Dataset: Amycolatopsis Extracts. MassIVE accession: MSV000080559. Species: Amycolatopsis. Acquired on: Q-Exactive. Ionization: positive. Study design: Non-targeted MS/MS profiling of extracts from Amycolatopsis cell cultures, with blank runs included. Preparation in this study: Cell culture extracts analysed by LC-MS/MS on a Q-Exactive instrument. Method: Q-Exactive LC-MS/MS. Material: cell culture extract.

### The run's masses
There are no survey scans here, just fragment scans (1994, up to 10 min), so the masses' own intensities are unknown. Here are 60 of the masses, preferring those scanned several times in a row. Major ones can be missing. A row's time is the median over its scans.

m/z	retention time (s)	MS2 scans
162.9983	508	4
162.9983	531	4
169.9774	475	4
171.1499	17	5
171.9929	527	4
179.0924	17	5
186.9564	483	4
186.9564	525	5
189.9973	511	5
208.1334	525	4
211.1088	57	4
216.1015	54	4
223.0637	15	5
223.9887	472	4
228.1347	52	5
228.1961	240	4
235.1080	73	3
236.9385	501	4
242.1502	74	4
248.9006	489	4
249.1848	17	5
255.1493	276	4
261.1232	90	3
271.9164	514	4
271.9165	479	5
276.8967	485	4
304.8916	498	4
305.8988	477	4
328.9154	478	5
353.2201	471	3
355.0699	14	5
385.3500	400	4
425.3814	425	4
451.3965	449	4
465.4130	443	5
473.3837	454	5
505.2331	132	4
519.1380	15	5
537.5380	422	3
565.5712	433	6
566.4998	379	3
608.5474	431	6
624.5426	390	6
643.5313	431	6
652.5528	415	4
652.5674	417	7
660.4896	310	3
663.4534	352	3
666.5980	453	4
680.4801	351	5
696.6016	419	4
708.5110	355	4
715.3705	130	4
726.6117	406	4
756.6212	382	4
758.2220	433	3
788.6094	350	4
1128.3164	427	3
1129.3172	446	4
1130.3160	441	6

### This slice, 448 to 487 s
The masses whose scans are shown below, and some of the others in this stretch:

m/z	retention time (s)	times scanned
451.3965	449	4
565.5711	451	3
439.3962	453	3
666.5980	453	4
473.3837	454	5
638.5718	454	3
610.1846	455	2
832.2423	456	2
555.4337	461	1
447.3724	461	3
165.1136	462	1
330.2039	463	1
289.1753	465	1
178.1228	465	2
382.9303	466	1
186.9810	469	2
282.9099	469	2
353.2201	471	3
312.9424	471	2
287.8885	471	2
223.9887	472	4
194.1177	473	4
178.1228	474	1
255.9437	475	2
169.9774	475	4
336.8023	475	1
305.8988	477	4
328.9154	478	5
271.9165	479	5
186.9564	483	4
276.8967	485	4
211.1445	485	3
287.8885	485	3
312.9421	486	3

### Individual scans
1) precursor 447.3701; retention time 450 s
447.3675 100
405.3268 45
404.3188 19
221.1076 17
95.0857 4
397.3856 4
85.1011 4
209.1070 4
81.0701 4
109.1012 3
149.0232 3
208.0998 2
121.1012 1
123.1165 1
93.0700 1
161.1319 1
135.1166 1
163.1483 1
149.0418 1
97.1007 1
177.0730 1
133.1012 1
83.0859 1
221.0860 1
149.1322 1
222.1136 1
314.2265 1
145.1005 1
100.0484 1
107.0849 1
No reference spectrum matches. Formula: undetermined. Small ions: 109.1012 C8H13+, 95.0857 C7H11+, 85.1011 C6H13+, 81.0701 C6H9+.

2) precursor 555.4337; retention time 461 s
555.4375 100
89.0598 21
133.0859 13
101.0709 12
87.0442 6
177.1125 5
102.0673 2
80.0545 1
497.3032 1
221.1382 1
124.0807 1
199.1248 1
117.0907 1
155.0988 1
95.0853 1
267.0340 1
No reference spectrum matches. Formula: undetermined. Small ions: 101.0709 C4H9N2O+, 89.0598 C4H9O2+, 87.0442 C4H7O2+.

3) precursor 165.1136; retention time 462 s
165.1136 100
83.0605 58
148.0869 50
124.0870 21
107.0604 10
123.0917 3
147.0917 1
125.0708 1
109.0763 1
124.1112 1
Ion formula C8H13N4+; adduct and structure open.
Annotated peaks: 165.1136 = precursor | 148.0869 = C8H10N3+ | 124.0870 = C6H10N3+ | 123.0917 = C7H11N2+ | 107.0604 = C6H7N2+ | 83.0605 = C4H7N2+

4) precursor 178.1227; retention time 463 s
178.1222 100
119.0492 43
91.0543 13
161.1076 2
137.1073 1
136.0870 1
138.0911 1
Ion formula C11H16NO+; adduct and structure open.
Annotated peaks: 178.1222 = precursor | 119.0492 = C8H7O+ | 91.0543 = C7H7+

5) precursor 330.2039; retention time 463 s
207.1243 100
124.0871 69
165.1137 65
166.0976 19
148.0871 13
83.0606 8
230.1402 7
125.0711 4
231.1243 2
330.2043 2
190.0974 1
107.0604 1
Ion formula probably C16H24N7O+. Another ion of the same compound would help confirm this.
Annotated peaks: 330.2043 = precursor | 230.1402 = C12H16N5+ | 207.1243 = C10H15N4O+ | 166.0976 = C8H12N3O+ | 165.1137 = C8H13N4+ | 148.0871 = C8H10N3+ | 124.0871 = C6H10N3+ | 83.0606 = C4H7N2+

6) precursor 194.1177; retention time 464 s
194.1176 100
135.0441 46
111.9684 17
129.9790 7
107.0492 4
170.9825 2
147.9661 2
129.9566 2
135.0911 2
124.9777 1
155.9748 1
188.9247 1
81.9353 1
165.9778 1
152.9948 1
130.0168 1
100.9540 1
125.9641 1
Ion formula C11H16NO2+; adduct and structure open.
Annotated peaks: 194.1176 = precursor | 135.0441 = C8H7O2+ | 107.0492 = C7H7O+
Structure candidates for C11H16NO2 [M]+, most likely first: 0.37 (4-carboxyphenyl)methyl-trimethylazanium, C[N+](C)(C)Cc1ccc(C(=O)O)cc1 | 0.63 none of these

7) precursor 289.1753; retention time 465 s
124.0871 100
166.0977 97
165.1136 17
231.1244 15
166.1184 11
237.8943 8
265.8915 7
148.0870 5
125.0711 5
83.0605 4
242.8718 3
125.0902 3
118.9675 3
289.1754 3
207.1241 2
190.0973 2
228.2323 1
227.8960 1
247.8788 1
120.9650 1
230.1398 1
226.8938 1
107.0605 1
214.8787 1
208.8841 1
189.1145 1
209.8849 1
Ion C14H21N6O+, likely [M+H]+ of C14H20N6O; structure open.
Annotated peaks: 289.1754 = precursor | 231.1244 = C12H15N4O+ | 166.0977 = C8H12N3O+ | 165.1136 = C8H13N4+ | 148.0870 = C8H10N3+ | 125.0711 = C6H9N2O+ | 124.0871 = C6H10N3+ | 83.0605 = C4H7N2+

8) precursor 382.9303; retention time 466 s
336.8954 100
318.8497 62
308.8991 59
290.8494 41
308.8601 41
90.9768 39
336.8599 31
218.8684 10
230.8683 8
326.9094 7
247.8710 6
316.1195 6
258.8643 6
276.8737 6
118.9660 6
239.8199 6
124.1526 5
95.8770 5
Likely inorganic or metal-containing ion.

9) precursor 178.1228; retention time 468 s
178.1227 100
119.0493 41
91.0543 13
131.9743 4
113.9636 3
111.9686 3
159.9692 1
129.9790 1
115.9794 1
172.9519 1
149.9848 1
Ion formula C11H16NO+; adduct and structure open.
Annotated peaks: 178.1227 = precursor | 119.0493 = C8H7O+ | 91.0543 = C7H7+
Structure candidates for C11H16NO [M]+, most likely first: 0.12 [(E)-2-(4-hydroxyphenyl)ethenyl]-trimethylazanium, C[N+](C)(C)C=Cc1ccc(O)cc1 | 0.10 trimethyl(phenacyl)azanium, C[N+](C)(C)CC(=O)c1ccccc1 | 0.06 trimethyl-(4-methylbenzoyl)azanium, Cc1ccc(C(=O)[N+](C)(C)C)cc1 | 0.05 (2-formylphenyl)methyl-trimethylazanium, C[N+](C)(C)Cc1ccccc1C=O | 0.67 none of these

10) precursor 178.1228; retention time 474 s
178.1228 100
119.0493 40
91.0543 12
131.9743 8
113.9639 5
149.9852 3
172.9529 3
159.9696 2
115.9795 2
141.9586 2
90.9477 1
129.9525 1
Ion formula C11H16NO+; adduct and structure open.
Annotated peaks: 178.1228 = precursor | 119.0493 = C8H7O+ | 91.0543 = C7H7+
Structure candidates for C11H16NO [M]+, most likely first: 0.12 [(E)-2-(4-hydroxyphenyl)ethenyl]-trimethylazanium, C[N+](C)(C)C=Cc1ccc(O)cc1 | 0.10 trimethyl(phenacyl)azanium, C[N+](C)(C)CC(=O)c1ccccc1 | 0.06 trimethyl-(4-methylbenzoyl)azanium, Cc1ccc(C(=O)[N+](C)(C)C)cc1 | 0.05 (2-formylphenyl)methyl-trimethylazanium, C[N+](C)(C)Cc1ccccc1C=O | 0.67 none of these

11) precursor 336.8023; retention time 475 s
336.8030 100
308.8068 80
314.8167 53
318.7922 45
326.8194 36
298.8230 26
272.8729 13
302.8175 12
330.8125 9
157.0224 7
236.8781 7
Likely inorganic or metal-containing ion.

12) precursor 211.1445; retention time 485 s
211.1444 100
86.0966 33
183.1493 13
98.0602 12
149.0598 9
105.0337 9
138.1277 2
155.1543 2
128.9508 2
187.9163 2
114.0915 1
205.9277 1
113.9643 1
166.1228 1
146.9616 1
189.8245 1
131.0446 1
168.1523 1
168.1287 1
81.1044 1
[M+H]+ of C11H18N2O2; probably Cyclo(proline-leucine), CC(C)CC1NC(=O)C2CCCN2C1=O or a near isomer.
Annotated peaks: 211.1444 = precursor | 183.1493 = C10H19N2O+ | 155.1543 = C9H19N2+ | 138.1277 = C9H16N+ | 114.0915 = C6H12NO+ | 105.0337 = C7H5O+ | 98.0602 = C5H8NO+ | 86.0966 = C5H12N+
Structure candidates for C11H18N2O2 [M+H]+, most likely first: 0.38 Cyclo(proline-leucine), CC(C)CC1NC(=O)C2CCCN2C1=O | 0.62 none of these

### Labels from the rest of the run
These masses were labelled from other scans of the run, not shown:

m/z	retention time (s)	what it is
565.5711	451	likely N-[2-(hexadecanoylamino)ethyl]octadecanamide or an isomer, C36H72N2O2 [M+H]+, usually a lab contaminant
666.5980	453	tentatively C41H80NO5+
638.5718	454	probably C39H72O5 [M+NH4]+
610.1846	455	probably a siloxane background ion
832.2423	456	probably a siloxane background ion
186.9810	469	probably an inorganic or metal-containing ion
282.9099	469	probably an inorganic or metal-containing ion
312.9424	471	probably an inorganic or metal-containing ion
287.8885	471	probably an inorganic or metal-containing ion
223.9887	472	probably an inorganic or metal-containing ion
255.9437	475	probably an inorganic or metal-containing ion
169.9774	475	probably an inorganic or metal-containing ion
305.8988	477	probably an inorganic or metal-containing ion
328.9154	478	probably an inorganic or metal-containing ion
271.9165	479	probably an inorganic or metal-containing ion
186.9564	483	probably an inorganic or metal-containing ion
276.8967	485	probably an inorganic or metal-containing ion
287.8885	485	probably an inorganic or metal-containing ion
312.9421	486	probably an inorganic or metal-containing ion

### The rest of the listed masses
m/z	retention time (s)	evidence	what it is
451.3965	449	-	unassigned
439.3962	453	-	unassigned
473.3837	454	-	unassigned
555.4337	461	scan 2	unassigned
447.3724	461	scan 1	unassigned
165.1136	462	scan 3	C8H13N4+
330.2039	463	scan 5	tentatively C16H24N7O+
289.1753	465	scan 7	probably C14H20N6O [M+H]+
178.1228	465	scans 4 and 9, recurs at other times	C11H16NO+ (perhaps background, or a peak's tail)
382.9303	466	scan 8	probably an inorganic or metal-containing ion
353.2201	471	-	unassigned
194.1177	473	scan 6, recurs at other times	C11H16NO2+ (perhaps background, or a peak's tail)
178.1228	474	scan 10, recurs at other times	C11H16NO+ (perhaps background, or a peak's tail)
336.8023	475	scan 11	probably an inorganic or metal-containing ion
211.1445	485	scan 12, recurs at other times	likely Cyclo(proline-leucine) or an isomer, C11H18N2O2 [M+H]+ (perhaps background, or a peak's tail)